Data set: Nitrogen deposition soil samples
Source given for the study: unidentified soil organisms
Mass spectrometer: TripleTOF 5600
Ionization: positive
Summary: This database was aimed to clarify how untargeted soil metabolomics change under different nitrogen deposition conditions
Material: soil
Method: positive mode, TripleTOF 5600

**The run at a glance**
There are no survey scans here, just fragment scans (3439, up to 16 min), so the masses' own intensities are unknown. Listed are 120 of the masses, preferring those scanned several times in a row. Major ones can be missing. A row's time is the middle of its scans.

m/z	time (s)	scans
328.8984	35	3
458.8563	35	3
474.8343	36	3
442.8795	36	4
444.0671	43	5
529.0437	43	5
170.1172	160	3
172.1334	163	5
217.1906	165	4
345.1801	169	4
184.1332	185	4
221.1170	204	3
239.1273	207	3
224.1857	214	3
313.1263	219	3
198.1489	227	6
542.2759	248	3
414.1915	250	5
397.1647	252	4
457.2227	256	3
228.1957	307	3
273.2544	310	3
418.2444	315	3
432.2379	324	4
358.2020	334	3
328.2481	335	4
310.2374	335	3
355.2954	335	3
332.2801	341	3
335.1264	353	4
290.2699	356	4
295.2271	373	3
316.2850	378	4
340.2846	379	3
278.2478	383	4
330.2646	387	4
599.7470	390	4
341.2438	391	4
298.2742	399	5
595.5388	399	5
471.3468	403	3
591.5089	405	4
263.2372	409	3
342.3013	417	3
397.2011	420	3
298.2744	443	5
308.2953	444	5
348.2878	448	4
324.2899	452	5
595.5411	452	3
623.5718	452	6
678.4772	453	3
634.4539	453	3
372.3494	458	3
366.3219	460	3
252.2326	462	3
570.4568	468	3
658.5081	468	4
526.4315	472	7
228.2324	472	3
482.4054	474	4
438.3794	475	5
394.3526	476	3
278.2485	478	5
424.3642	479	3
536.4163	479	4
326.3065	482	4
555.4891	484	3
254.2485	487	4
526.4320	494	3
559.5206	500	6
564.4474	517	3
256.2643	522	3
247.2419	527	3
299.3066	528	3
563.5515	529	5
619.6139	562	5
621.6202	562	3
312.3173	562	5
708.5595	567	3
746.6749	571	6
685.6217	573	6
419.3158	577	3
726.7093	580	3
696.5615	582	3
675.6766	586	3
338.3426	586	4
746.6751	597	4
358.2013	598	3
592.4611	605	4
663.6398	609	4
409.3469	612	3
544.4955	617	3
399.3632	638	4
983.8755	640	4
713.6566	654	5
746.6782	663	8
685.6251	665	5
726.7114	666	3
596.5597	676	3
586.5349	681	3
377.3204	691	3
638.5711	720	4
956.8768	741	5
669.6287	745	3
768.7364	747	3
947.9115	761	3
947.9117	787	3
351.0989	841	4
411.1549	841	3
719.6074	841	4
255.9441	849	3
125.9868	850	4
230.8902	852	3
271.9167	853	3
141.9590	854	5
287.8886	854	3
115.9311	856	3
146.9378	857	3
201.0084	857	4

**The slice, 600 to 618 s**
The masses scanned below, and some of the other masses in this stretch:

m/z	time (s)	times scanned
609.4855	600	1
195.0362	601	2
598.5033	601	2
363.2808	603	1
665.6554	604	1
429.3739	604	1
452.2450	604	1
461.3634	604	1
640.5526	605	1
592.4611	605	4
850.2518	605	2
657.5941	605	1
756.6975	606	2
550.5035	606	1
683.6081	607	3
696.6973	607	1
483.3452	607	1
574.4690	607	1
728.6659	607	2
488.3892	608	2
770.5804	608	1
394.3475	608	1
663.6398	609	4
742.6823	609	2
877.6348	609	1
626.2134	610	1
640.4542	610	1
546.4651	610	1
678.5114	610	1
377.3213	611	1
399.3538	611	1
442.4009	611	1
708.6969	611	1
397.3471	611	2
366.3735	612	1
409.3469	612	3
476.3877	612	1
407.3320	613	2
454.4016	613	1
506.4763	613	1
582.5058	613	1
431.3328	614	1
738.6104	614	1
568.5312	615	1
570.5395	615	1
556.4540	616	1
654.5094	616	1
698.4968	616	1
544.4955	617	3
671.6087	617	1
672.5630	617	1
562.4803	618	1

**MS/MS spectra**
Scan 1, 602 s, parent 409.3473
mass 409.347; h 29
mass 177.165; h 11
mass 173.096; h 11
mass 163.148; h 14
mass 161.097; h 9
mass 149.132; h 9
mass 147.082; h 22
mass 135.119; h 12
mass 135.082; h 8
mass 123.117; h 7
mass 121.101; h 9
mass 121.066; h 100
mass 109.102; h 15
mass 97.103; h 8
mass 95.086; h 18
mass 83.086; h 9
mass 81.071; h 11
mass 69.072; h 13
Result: Ion C29H45O+, likely [M+H]+ of C29H44O; structure open. Likely class: Steroids and steroid derivatives.
Ranked candidates for C29H44O [M+H]+:
  C=C(C)C(CC)CCC(C)C1CCC2C3CCC4=CC(=O)C=CC4(C)C3CCC12C (in silico) 14%
  something else 86%
Fragment ions:
  m/z 69.072 C5H9+
  m/z 81.071 C6H9+
  m/z 83.086 C6H11+
  m/z 95.086 C7H11+
  m/z 97.103 C7H13+
  m/z 109.102 C8H13+
  m/z 121.066 C8H9O+
  m/z 121.101 C9H13+
  m/z 123.117 C9H15+
  m/z 135.082 C9H11O+
  m/z 135.119 C10H15+
  m/z 149.132 C11H17+
  m/z 161.097 C11H13O+
  m/z 163.148 C12H19+
  m/z 173.096 C12H13O+
  m/z 177.165 C13H21+
  m/z 409.347 C29H45O+ precursor

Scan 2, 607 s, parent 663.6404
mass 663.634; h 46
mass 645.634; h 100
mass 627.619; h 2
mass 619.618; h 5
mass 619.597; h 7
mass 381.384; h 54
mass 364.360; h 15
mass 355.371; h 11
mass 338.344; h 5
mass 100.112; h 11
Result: Ion C42H83N2O3+, likely [M+H]+ of C42H82N2O3; structure open. Likely class: Fatty Acyls.
Ranked candidates:
  CCCCCCC(O)CCCCCCCCCCC(=O)NCCCCCCNC(=O)CCCCCCCCCCC(O)CCCCCC as [M+H-H2O]+ 6%
  CCCCCCCCC=CCCCCCCCC(=O)NCCCCCCNC(=O)CCCCCCCCCCC(O)CCCCCC as [M+H]+ (in silico) 6%
  something else 88%
Fragment ions:
  m/z 100.112 C6H14N+
  m/z 338.344 C22H44NO+
  m/z 355.371 C22H47N2O+
  m/z 364.360 C24H46NO+
  m/z 381.384 C24H49N2O+
  m/z 619.618 C40H79N2O2+
  m/z 645.634 C42H81N2O2+
  m/z 663.634 C42H83N2O3+ precursor

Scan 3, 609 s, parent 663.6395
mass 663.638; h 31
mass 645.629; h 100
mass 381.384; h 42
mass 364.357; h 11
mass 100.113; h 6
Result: Tentative composition C42H83N2O3+. Likely class: Fatty Acyls.
Fragment ions:
  m/z 100.113 C6H14N+
  m/z 364.357 C24H46NO+
  m/z 381.384 C24H49N2O+
  m/z 645.629 C42H81N2O2+
  m/z 663.638 C42H83N2O3+ precursor

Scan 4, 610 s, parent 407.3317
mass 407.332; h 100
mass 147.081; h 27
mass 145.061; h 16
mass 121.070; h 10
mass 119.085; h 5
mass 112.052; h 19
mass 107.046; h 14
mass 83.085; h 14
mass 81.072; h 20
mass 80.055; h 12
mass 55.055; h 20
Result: Tentative composition C29H43O+. A better scan would help confirm this.

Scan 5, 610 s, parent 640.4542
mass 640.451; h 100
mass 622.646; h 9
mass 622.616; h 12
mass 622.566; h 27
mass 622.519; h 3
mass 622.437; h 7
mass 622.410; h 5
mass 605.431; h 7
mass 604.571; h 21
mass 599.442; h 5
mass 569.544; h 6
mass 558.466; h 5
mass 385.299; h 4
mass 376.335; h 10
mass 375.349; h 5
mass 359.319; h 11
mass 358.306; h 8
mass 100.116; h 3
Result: Tentative composition C37H63NNaO6+. This ion alone may not settle the call.

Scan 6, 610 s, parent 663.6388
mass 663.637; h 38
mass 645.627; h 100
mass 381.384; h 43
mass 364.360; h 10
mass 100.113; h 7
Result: Ion C42H83N2O3+, likely [M+H]+ of C42H82N2O3; structure open. Likely class: Fatty Acyls.
Ranked candidates:
  CCCCCCC(O)CCCCCCCCCCC(=O)NCCCCCCNC(=O)CCCCCCCCCCC(O)CCCCCC as [M+H-H2O]+ 6%
  CCCCCCCCC=CCCCCCCCC(=O)NCCCCCCNC(=O)CCCCCCCCCCC(O)CCCCCC as [M+H]+ (in silico) 6%
  something else 88%
Fragment ions:
  m/z 100.113 C6H14N+
  m/z 364.360 C24H46NO+
  m/z 381.384 C24H49N2O+
  m/z 645.627 C42H81N2O2+
  m/z 663.637 C42H83N2O3+ precursor

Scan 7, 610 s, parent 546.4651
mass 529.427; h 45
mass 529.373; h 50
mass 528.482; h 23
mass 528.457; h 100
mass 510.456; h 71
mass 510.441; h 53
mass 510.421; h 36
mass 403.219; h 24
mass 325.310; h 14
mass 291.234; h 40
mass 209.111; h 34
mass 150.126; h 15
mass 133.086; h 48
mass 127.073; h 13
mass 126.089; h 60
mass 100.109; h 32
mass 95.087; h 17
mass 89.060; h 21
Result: Precursor loses H2O to 528.457, 2 H2O to 510.441. Small ions: 95.087 C7H11+, 89.060 C4H9O2+. Often a marker: 89.060 (polyethylene glycol unit); isomers are possible.

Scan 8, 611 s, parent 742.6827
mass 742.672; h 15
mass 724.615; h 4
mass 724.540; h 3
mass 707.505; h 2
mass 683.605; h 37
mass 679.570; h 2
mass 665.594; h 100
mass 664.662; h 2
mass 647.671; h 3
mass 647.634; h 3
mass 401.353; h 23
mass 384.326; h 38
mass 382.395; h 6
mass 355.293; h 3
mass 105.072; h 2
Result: Tentative formulas, best first: C47H88N3O3+ 0.39. Precursor loses C3H9N to 683.605.

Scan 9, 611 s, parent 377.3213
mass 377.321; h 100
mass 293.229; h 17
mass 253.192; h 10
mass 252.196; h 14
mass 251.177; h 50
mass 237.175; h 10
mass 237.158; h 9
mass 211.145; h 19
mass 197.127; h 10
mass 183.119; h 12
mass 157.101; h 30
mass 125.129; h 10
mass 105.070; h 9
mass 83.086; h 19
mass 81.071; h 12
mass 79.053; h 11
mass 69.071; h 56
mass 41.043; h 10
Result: The ion is C28H41+. A better scan would help confirm this.
Ranked candidates:
  5,6-Epoxyergosterol, CC(C)C(C)C=CC(C)C1CCC2C3=CC4OC45CC(O)CCC5(C)C3CCC21C as [M+H-2H2O]+ 25%
  (3beta,22E,24R)-Ergosta-4,6,8(14),22-tetraen-3-ol, CC(C)C(C)C=CC(C)C1CCC2=C3C=CC4=CC(O)CCC4(C)C3CCC21C as [M+H-H2O]+ 3%
  something else 72%
Fragment ions:
  m/z 69.071 C5H9+
  m/z 79.053 C6H7+
  m/z 81.071 C6H9+
  m/z 83.086 C6H11+
  m/z 105.070 C8H9+
  m/z 157.101 C12H13+
  m/z 183.119 C14H15+
  m/z 293.229 C22H29+
  m/z 377.321 C28H41+ precursor

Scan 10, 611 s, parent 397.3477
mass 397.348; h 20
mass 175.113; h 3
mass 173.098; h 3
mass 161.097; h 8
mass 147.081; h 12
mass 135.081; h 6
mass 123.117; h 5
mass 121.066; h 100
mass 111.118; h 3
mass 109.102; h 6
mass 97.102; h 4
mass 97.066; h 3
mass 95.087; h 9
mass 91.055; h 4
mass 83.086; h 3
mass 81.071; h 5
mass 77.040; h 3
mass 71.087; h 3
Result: Ion C28H45O+, likely [M+H]+ of C28H44O; structure open.
Ranked candidates for C28H44O [M+H]+:
  CC(C)C(C)CCC(C)C1CCC2C3CCC4=CC(=O)C=CC4(C)C3CCC12C (in silico) 10%
  CCC(CCC(C)C1CCC2C1CCC1C2CCC2=CC(=O)C=CC21C)C(C)C 6%
  something else 84%
Fragment ions:
  m/z 81.071 C6H9+
  m/z 91.055 C7H7+
  m/z 95.087 C7H11+
  m/z 97.102 C7H13+
  m/z 109.102 C8H13+
  m/z 121.066 C8H9O+
  m/z 123.117 C9H15+
  m/z 135.081 C9H11O+
  m/z 147.081 C10H11O+
  m/z 161.097 C11H13O+
  m/z 397.348 C28H45O+ precursor

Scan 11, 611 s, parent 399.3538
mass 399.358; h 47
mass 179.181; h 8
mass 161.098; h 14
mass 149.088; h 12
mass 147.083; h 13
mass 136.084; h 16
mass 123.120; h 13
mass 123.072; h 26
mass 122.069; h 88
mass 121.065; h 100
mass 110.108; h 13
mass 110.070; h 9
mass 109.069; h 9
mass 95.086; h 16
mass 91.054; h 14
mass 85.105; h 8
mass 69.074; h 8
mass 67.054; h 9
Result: Small ions: 95.086 C7H11+.

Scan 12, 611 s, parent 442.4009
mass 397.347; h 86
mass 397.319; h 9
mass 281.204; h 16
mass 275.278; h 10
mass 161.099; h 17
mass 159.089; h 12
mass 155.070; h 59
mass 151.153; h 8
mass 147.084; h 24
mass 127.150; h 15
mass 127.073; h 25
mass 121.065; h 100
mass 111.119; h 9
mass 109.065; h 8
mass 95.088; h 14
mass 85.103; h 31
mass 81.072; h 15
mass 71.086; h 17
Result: Tentative formulas, best first: C25H52N3O3+ 0.21. Small ions: 71.086 C5H11+.

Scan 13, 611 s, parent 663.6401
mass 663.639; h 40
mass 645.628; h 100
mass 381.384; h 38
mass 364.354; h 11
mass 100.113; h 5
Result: Ion C42H83N2O3+, likely [M+H]+ of C42H82N2O3; structure open. Likely class: Fatty Acyls.
Ranked candidates:
  CCCCCCC(O)CCCCCCCCCCC(=O)NCCCCCCNC(=O)CCCCCCCCCCC(O)CCCCCC as [M+H-H2O]+ 6%
  CCCCCCCCC=CCCCCCCCC(=O)NCCCCCCNC(=O)CCCCCCCCCCC(O)CCCCCC as [M+H]+ (in silico) 6%
  something else 88%
Fragment ions:
  m/z 100.113 C6H14N+
  m/z 381.384 C24H49N2O+
  m/z 645.628 C42H81N2O2+
  m/z 663.639 C42H83N2O3+ precursor

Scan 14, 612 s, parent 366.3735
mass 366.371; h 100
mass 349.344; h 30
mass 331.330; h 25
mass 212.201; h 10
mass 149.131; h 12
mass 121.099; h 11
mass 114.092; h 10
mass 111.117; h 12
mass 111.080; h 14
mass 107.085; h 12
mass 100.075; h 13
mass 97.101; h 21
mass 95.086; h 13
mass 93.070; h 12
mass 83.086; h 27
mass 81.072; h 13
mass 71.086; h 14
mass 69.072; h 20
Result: The ion is C24H48NO+. Likely class: Fatty Acyls.
Fragment ions:
  m/z 71.086 C5H11+
  m/z 83.086 C6H11+
  m/z 93.070 C7H9+
  m/z 95.086 C7H11+
  m/z 97.101 C7H13+
  m/z 100.075 C5H10NO+
  m/z 107.085 C8H11+
  m/z 111.080 C7H11O+
  m/z 111.117 C8H15+
  m/z 114.092 C6H12NO+
  m/z 149.131 C11H17+
  m/z 212.201 C13H26NO+
  m/z 366.371 C24H48NO+ precursor

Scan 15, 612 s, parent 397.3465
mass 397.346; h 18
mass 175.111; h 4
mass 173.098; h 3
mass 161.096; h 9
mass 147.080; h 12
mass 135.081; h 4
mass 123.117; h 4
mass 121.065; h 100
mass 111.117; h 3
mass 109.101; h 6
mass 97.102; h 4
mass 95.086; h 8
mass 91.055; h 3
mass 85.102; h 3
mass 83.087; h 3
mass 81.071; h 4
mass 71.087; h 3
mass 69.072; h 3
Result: Ion C28H45O+, likely [M+H]+ of C28H44O; structure open.
Ranked candidates for C28H44O [M+H]+:
  CC(C)C(C)CCC(C)C1CCC2C3CCC4=CC(=O)C=CC4(C)C3CCC12C (in silico) 10%
  CCC(CCC(C)C1CCC2C1CCC1C2CCC2=CC(=O)C=CC21C)C(C)C 6%
  something else 84%
Fragment ions:
  m/z 81.071 C6H9+
  m/z 95.086 C7H11+
  m/z 109.101 C8H13+
  m/z 121.065 C8H9O+
  m/z 135.081 C9H11O+
  m/z 147.080 C10H11O+
  m/z 161.096 C11H13O+
  m/z 397.346 C28H45O+ precursor

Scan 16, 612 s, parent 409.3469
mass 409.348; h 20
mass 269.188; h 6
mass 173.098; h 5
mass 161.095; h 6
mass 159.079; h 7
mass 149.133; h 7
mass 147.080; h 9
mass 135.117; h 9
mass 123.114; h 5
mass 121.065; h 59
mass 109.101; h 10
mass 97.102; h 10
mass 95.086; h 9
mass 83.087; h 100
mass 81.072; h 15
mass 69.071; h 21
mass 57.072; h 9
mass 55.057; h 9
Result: [M+H]+ of C29H44O; best candidate, uncertain: CCC(C=CC(C)C1CCC2C3CCC4=CC(=O)C=CC4(C)C3CCC12C)C(C)C. Likely class: Steroids and steroid derivatives.
Ranked candidates for C29H44O [M+H]+:
  CCC(C=CC(C)C1CCC2C3CCC4=CC(=O)C=CC4(C)C3CCC12C)C(C)C 57%
  CCC(C=CC(C)C1CCC2C3CC(=O)C4=CC=CCC4(C)C3CCC12C)C(C)C 6%
  CCC(C=CC(C)C1CCC2C3CCC4=CC=CC(=O)C4(C)C3CCC12C)C(C)C 5%
  something else 32%
Fragment ions:
  m/z 69.071 C5H9+
  m/z 83.087 C6H11+
  m/z 95.086 C7H11+
  m/z 97.102 C7H13+
  m/z 109.101 C8H13+
  m/z 121.065 C8H9O+
  m/z 135.117 C10H15+
  m/z 147.080 C10H11O+
  m/z 149.133 C11H17+
  m/z 159.079 C11H11O+
  m/z 161.095 C11H13O+
  m/z 173.098 C12H13O+
  m/z 269.188 C19H25O+
  m/z 409.348 C29H45O+ precursor

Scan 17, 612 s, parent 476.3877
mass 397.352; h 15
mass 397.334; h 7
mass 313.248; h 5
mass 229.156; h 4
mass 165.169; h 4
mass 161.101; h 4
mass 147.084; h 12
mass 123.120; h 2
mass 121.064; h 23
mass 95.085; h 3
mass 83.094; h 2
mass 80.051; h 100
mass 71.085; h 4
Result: Tentative composition C31H51NNaO+. This ion alone may not settle the call.
Fragment ions:
  m/z 71.085 C5H11+
  m/z 80.051 C5H6N+
  m/z 313.248 C20H34NaO+

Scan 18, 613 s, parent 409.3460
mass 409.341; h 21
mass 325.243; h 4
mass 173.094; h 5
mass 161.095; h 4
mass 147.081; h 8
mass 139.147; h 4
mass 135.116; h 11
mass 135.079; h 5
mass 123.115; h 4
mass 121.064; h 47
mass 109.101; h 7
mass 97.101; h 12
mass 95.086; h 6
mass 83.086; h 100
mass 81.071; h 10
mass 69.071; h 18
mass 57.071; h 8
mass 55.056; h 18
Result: [M+H]+ of C29H44O; best candidate, uncertain: CCC(C=CC(C)C1CCC2C3CCC4=CC(=O)C=CC4(C)C3CCC12C)C(C)C. Likely class: Steroids and steroid derivatives.
Ranked candidates for C29H44O [M+H]+:
  CCC(C=CC(C)C1CCC2C3CCC4=CC(=O)C=CC4(C)C3CCC12C)C(C)C 58%
  CCC(C=CC(C)C1CCC2C3CC(=O)C4=CC=CCC4(C)C3CCC12C)C(C)C 6%
  CCC(C=CC(C)C1CCC2C3CCC4=CC=CC(=O)C4(C)C3CCC12C)C(C)C 5%
  something else 31%
Fragment ions:
  m/z 57.071 C4H9+
  m/z 69.071 C5H9+
  m/z 81.071 C6H9+
  m/z 83.086 C6H11+
  m/z 95.086 C7H11+
  m/z 97.101 C7H13+
  m/z 109.101 C8H13+
  m/z 121.064 C8H9O+
  m/z 135.116 C10H15+
  m/z 147.081 C10H11O+

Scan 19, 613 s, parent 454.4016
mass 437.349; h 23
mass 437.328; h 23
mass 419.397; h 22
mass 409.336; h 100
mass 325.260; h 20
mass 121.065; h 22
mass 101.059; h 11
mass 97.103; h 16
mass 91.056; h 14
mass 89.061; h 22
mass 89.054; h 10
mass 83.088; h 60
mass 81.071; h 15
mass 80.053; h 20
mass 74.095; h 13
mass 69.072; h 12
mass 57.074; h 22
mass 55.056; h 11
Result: Tentative composition C31H52NO+. A better scan would help confirm this. Much of the strong signal is not assigned to this ion.

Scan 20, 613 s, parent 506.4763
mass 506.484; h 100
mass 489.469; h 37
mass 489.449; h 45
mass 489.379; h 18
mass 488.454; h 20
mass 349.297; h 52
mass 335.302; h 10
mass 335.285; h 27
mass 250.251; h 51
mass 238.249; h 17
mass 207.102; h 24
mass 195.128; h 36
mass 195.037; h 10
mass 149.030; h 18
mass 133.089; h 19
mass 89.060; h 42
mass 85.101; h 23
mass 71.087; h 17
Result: Precursor loses NH3 to 489.449. Small ions: 89.060 C4H9O2+, 85.101 C6H13+, 71.087 C5H11+. Often a marker: 89.060 (polyethylene glycol unit); isomers are possible.

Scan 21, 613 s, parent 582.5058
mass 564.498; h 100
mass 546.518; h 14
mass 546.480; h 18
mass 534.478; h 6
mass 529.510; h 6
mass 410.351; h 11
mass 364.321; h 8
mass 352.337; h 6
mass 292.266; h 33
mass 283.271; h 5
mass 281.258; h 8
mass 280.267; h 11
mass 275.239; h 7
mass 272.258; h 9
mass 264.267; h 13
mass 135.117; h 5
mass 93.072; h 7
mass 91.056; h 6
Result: Tentatively the lipid Cer 35:2;O4 (C35H67NO5, [M+H]+). A better scan would help confirm this.
Fragment ions:
  m/z 135.117 C10H15+
  m/z 264.267 C18H34N+
  m/z 272.258 C16H34NO2+
  m/z 275.239 C19H31O+
  m/z 280.267 C18H34NO+
  m/z 292.266 C19H34NO+
  m/z 364.321 C23H42NO2+
  m/z 564.498 C35H66NO4+

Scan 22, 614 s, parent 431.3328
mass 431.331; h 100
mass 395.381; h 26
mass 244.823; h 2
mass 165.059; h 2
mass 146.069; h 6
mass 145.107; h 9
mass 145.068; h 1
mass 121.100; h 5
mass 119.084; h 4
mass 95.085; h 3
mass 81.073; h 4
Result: The ion is C29H44NaO+. This ion alone may not settle the call.

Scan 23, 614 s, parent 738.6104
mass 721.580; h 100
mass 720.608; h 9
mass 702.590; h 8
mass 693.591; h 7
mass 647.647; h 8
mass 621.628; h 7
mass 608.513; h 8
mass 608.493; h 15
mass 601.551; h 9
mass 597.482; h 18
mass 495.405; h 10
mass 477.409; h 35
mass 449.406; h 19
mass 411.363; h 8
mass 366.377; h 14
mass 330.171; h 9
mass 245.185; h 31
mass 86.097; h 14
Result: Ion C41H80N5O6+, likely [M+NH4]+ of C41H76N4O6; structure open. A better scan would help confirm this.
Ranked candidates for C41H76N4O6 [M+NH4]+:
  CC(C)CCCCCCCCCCCC1CC(=O)NC(CC(C)C)C(=O)NC(CC(C)C)C(=O)NC(CC(C)C)C(=O)NC(CC(C)C)C(=O)O1 (in silico) 5%
  CCCCCCCCCCCCCCC1CC(=O)NC(CC(C)C)C(=O)NC(CC(C)C)C(=O)NC(CC(C)C)C(=O)NC(CC(C)C)C(=O)O1 (in silico) 5%
  something else 90%
Fragment ions:
  m/z 86.097 C5H12N+
  m/z 366.377 C24H48NO+
  m/z 411.363 C24H47N2O3+
  m/z 449.406 C23H53N4O4+
  m/z 477.409 C29H53N2O3+
  m/z 495.405 C30H55O5+
  m/z 597.482 C34H65N2O6+
  m/z 601.551 C35H73N2O5+
  m/z 608.493 C36H66NO6+
  m/z 693.591 C40H77N4O5+
  m/z 702.590 C41H76N5O4+
  m/z 720.608 C41H78N5O5+
  m/z 721.580 C41H77N4O6+

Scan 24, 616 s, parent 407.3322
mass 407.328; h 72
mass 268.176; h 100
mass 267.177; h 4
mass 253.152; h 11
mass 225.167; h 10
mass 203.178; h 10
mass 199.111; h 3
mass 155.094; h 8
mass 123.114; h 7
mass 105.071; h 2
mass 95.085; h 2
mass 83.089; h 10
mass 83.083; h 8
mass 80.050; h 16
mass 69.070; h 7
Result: Tentative composition C29H43O+. A better scan would help confirm this. Much of the strong signal is not assigned to this ion.

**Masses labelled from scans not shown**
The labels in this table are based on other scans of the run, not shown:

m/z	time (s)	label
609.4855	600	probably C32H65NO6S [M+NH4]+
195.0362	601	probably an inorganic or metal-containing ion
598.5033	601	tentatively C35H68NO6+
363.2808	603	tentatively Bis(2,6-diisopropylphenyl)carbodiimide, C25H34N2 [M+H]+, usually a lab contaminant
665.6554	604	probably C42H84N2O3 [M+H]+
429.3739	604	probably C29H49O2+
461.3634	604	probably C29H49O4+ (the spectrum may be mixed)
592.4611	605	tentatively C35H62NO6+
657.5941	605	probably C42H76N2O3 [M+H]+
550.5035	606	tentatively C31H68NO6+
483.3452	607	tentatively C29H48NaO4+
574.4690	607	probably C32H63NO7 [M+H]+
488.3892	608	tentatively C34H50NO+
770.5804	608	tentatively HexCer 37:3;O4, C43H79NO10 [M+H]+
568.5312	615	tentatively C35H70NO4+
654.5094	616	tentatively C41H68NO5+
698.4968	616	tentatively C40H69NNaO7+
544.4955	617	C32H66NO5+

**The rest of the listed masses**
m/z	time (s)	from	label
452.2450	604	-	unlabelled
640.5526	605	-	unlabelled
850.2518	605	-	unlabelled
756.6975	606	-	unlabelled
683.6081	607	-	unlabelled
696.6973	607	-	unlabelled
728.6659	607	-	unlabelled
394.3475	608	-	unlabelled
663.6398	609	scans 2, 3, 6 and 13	probably C42H82N2O3 [M+H]+
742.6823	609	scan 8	unlabelled
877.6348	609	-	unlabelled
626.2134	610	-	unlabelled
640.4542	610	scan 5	tentatively C37H63NNaO6+
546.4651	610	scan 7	unlabelled
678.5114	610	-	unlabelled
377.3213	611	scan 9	probably C28H41+
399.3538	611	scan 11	unlabelled
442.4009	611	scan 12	unlabelled
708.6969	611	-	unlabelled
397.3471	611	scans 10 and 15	probably C28H44O [M+H]+
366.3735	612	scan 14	C24H48NO+
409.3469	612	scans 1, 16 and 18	tentatively CCC(C=CC(C)C1CCC2C3CCC4=CC(=O)C=CC4(C)C3CCC12C)C(C)C, C29H44O [M+H]+
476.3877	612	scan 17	tentatively C31H51NNaO+
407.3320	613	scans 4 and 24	tentatively C29H43O+
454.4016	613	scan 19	tentatively C31H52NO+ (the spectrum may be mixed)
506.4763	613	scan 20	unlabelled
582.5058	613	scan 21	tentatively Cer 35:2;O4, C35H67NO5 [M+H]+
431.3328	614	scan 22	probably C29H44NaO+
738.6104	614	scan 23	probably C41H76N4O6 [M+NH4]+
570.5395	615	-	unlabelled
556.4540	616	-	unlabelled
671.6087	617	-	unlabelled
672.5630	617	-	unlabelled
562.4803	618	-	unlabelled